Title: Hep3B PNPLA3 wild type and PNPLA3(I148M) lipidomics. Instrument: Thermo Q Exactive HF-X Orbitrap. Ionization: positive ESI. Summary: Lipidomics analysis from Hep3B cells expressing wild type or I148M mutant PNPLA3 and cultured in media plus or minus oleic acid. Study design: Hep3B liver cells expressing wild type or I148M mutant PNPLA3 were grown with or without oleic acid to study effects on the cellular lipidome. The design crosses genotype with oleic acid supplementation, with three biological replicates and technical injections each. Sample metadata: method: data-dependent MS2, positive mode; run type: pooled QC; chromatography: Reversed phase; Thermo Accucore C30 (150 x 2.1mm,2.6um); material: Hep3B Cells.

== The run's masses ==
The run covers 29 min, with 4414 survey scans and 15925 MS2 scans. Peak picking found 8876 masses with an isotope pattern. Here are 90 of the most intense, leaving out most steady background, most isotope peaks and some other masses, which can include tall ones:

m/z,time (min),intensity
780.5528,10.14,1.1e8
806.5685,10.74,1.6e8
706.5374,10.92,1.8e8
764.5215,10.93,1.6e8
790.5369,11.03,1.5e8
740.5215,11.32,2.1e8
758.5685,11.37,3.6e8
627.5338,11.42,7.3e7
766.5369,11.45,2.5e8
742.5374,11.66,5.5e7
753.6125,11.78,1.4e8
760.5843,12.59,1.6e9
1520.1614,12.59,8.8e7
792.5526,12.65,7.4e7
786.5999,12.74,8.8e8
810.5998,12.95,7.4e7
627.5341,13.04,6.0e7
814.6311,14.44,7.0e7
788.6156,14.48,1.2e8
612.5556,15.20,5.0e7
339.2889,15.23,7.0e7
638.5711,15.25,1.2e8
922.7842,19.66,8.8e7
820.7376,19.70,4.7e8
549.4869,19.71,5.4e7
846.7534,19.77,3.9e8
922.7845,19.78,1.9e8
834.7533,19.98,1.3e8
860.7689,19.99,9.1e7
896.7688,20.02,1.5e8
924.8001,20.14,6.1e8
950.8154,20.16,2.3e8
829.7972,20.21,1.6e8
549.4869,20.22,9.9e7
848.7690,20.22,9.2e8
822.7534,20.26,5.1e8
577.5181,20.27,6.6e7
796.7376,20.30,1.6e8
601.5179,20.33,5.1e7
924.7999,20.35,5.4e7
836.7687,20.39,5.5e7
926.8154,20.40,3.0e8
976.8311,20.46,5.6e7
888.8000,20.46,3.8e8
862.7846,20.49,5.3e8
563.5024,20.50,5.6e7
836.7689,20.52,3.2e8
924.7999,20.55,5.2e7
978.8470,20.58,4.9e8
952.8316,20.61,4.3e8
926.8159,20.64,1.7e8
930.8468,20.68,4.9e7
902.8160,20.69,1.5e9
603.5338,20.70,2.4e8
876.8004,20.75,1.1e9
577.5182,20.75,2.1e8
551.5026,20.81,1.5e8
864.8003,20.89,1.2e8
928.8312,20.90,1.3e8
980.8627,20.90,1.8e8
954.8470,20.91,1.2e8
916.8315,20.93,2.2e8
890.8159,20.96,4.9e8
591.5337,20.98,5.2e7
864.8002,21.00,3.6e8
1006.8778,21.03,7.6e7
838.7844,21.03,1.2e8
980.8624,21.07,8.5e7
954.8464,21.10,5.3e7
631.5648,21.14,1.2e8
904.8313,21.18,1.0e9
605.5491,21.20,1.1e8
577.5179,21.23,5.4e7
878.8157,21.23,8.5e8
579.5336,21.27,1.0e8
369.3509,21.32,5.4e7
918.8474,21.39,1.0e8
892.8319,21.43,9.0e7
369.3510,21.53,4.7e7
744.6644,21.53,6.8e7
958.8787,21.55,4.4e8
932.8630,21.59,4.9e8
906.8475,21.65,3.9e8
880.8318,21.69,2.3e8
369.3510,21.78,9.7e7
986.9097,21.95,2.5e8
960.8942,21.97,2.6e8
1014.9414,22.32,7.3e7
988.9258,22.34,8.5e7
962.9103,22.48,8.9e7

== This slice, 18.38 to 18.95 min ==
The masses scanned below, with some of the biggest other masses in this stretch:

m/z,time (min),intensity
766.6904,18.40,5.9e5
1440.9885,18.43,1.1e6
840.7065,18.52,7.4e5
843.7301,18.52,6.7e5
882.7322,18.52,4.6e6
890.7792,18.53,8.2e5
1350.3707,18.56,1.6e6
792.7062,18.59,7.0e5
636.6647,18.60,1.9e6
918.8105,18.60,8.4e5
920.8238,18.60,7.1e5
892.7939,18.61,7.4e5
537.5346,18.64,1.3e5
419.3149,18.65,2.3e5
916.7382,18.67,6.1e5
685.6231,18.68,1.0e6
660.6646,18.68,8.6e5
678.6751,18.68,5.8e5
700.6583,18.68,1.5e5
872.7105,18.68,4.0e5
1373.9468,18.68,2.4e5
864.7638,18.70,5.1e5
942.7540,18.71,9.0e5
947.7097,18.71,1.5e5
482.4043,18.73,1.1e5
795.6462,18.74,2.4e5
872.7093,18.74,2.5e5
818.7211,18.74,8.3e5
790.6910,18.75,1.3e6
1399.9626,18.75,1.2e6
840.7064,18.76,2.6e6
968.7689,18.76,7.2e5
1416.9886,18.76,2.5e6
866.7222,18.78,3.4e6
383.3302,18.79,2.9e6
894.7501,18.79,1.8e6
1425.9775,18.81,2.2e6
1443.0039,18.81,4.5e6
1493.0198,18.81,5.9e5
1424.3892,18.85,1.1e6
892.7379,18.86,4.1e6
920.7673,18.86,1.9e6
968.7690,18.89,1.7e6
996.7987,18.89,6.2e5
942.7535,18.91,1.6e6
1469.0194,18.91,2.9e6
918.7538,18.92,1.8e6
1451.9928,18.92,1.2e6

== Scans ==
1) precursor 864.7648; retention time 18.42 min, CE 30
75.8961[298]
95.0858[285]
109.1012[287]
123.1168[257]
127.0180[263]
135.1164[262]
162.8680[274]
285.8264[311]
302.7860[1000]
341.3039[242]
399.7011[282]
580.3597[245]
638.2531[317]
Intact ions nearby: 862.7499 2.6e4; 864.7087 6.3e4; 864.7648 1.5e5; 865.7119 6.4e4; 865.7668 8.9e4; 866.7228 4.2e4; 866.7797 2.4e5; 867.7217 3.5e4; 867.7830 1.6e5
No confident formula. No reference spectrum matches.

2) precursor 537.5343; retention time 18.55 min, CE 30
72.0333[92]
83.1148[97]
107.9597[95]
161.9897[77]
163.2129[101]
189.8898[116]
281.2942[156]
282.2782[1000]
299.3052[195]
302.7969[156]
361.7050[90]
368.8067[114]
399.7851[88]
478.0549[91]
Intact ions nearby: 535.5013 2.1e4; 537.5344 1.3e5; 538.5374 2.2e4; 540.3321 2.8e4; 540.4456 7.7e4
Best ion formula, uncertain: C34H69N2O2+. A better scan would help confirm this.

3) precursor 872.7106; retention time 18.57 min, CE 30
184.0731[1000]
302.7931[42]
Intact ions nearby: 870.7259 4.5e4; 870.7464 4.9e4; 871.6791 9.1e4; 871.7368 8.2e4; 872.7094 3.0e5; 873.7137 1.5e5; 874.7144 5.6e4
Fragments are those of a phosphatidylcholine. Mass fits PC 42:1, C50H98NO8P, as [M+H]+.
Peak formulas, by exact mass: 184.0731 C5H15NO4P+

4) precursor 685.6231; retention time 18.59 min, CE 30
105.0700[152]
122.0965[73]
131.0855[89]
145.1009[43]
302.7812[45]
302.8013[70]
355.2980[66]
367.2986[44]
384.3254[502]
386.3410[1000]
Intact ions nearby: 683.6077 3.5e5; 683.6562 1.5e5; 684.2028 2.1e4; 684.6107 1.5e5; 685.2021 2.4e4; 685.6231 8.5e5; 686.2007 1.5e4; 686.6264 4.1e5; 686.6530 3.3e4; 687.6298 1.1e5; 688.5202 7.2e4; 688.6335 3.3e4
Best ion formula, uncertain: C44H81N2O3+.

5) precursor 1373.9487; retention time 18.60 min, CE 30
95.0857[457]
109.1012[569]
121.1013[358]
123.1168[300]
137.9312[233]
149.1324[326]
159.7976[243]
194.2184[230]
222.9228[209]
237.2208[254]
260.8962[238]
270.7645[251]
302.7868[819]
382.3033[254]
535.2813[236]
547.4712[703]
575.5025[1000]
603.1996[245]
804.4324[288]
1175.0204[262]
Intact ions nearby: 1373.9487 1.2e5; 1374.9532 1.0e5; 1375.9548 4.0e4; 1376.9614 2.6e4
No confident formula. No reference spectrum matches.

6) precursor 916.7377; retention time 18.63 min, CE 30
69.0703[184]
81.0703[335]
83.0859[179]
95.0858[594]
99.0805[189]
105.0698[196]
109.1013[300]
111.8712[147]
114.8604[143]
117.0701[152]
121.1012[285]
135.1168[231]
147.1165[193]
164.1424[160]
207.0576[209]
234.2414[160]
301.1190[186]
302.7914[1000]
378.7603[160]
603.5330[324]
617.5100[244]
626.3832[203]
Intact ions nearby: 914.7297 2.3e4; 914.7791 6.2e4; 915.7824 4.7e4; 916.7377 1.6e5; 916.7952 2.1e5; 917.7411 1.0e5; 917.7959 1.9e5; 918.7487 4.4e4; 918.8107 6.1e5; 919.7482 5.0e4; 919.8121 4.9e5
Ion formula C59H98NO6+; adduct and structure open. The spectrum may be mixed.

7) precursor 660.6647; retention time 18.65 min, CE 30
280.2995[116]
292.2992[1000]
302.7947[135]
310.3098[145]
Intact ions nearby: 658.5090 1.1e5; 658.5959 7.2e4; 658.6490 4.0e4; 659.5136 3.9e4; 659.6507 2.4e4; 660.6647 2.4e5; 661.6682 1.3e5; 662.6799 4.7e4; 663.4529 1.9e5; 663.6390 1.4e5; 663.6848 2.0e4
Best ion formula, uncertain: C44H86NO2+. This ion alone may not settle the call.

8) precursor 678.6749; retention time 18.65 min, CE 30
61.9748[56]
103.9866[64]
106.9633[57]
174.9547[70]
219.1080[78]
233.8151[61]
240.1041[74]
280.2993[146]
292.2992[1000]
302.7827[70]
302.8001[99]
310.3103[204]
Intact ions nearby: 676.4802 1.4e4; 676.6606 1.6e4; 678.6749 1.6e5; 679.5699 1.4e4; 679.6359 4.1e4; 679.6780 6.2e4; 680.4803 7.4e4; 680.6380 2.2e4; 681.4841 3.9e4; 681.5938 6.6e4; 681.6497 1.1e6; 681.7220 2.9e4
Ion formula C44H88NO3+; adduct and structure open.

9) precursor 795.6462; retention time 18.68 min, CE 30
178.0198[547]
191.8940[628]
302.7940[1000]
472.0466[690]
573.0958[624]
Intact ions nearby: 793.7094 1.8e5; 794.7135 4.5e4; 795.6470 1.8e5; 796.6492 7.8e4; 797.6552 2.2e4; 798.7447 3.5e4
Best ion formula, uncertain: C49H88NaO6+. This ion alone may not settle the call. Much of the strong signal is not assigned to this ion.

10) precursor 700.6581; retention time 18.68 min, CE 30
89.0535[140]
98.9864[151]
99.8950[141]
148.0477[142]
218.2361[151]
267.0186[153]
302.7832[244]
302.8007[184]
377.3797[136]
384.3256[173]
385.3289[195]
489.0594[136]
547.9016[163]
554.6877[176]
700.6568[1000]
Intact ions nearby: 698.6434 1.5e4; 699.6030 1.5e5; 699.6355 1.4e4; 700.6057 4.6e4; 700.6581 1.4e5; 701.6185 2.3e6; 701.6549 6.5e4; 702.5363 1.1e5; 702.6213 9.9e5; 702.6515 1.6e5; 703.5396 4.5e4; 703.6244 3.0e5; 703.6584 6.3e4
Best ion formula, uncertain: C44H87NNaO3+. This ion alone may not settle the call.

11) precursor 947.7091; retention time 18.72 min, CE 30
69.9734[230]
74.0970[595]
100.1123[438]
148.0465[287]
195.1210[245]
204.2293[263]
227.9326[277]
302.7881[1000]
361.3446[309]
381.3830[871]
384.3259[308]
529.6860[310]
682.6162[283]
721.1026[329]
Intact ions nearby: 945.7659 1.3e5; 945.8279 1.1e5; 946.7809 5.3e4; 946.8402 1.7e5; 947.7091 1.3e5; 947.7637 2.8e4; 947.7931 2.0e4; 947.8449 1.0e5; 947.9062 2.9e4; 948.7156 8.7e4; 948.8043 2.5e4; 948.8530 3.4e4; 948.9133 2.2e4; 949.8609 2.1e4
No confident formula. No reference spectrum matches. The spectrum may be mixed.

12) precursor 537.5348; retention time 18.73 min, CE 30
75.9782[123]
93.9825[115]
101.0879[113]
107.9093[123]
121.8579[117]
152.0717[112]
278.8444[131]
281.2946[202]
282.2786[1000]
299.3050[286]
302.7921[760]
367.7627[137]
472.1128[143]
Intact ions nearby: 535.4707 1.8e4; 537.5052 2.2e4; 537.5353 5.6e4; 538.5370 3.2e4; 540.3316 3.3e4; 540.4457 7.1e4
C34H69N2O2+; most likely C34H68N2O2 as [M+H]+. No structure assigned. Much of the strong signal is not assigned to this ion.

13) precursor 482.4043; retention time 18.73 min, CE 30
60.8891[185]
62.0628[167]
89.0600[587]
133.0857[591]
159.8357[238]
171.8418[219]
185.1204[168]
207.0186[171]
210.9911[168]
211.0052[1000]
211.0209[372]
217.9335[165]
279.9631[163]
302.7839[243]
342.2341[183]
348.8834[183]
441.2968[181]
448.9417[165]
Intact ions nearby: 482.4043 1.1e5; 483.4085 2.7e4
No confident formula. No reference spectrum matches.

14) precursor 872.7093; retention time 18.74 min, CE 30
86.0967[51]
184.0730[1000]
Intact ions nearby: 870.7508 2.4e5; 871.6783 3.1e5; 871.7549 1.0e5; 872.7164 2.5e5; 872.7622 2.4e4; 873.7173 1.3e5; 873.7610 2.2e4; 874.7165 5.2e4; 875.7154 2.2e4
Fragments are those of a phosphatidylcholine. Mass fits PC 42:1, C50H98NO8P, as [M+H]+.
Peak formulas, by exact mass: 184.0730 C5H15NO4P+; 86.0967 C5H12N+

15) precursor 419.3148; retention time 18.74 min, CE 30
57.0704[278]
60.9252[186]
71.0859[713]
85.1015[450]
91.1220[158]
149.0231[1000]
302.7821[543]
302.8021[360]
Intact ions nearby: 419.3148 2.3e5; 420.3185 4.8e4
C26H43O4+; most likely C26H42O4 as [M+H]+. No structure assigned. Likely class: Benzene and substituted derivatives.
Peak formulas, by exact mass: 149.0231 C8H5O3+; 85.1015 C6H13+; 71.0859 C5H11+; 57.0704 C4H9+

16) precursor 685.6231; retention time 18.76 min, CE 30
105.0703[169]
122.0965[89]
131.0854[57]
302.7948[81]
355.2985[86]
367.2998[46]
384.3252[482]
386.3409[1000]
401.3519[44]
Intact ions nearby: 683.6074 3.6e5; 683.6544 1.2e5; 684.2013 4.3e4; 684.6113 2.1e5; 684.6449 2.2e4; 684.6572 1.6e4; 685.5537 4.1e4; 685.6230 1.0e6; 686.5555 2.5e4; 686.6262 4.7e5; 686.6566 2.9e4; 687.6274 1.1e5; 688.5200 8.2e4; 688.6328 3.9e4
Best ion formula, uncertain: C44H81N2O3+.

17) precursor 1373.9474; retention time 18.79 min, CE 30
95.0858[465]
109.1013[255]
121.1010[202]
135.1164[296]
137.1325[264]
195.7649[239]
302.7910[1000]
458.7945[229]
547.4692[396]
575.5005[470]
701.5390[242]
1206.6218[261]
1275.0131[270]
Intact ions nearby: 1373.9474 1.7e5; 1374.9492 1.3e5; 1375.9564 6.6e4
No confident formula. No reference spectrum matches.

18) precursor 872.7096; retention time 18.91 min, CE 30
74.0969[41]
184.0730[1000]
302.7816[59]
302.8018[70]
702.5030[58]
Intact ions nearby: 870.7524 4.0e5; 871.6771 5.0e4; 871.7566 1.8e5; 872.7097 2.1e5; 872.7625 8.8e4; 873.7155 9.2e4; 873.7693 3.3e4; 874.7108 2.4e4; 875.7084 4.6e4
Level 3: PC 42:1 | C50H98NO8P | [M+H]+. Only the total of carbons and double bonds is known.
Peak formulas, by exact mass: 184.0730 C5H15NO4P+; 74.0969 C4H12N+

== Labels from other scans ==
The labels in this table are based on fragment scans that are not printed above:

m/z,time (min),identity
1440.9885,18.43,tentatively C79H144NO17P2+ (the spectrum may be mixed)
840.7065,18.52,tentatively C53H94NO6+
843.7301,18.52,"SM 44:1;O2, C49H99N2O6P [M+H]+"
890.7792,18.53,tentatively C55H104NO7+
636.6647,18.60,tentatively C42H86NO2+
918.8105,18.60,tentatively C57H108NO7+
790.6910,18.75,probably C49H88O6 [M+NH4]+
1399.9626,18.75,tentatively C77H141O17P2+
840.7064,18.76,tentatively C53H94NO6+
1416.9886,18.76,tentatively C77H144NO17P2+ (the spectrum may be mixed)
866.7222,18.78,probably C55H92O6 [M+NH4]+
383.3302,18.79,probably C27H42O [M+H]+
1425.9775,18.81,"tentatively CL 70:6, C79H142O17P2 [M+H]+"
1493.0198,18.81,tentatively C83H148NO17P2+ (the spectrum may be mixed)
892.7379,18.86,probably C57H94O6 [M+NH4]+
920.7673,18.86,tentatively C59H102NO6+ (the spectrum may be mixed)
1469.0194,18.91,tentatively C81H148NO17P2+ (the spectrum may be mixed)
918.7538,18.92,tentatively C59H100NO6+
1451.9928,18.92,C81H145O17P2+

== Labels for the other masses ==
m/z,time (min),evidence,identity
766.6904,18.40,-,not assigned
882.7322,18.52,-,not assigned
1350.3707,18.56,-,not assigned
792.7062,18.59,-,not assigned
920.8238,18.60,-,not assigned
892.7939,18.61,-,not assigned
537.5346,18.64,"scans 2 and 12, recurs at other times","probably C34H68N2O2 [M+H]+ (the spectrum may be mixed) (perhaps background, or a peak's tail)"
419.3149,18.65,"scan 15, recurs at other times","probably C26H42O4 [M+H]+ (perhaps background, or a peak's tail)"
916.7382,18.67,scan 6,probably C59H98NO6+ (the spectrum may be mixed)
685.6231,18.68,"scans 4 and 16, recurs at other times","tentatively C44H81N2O3+ (perhaps background, or a peak's tail)"
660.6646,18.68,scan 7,tentatively C44H86NO2+
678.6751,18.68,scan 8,probably C44H88NO3+
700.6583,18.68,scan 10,tentatively C44H87NNaO3+
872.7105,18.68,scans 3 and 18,"PC 42:1, C50H98NO8P [M+H]+"
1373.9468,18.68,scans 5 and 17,not assigned
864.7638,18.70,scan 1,not assigned
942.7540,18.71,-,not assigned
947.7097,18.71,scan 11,not assigned
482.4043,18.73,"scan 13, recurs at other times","not assigned (perhaps background, or a peak's tail)"
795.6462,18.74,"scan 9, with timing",probably [M+Na]+ of the molecule that gives 790.6910 (C49H88O6)
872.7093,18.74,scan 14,"PC 42:1, C50H98NO8P [M+H]+"
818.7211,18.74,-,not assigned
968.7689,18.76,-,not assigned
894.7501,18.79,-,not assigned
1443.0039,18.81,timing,probably [M+NH4]+ of the molecule that gives 1425.9775 (tentatively CL 70:6)
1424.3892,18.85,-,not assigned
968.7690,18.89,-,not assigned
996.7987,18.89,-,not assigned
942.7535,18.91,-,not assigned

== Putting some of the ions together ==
- At 18.75 min, 2 masses probably come from one molecule, C49H88O6: 790.6910 [M+NH4]+ and 795.6462 [M+Na]+.
- At 18.81 min, 2 masses probably come from one molecule, tentatively CL 70:6 (C79H142O17P2): 1425.9775 [M+H]+ and 1443.0039 [M+NH4]+.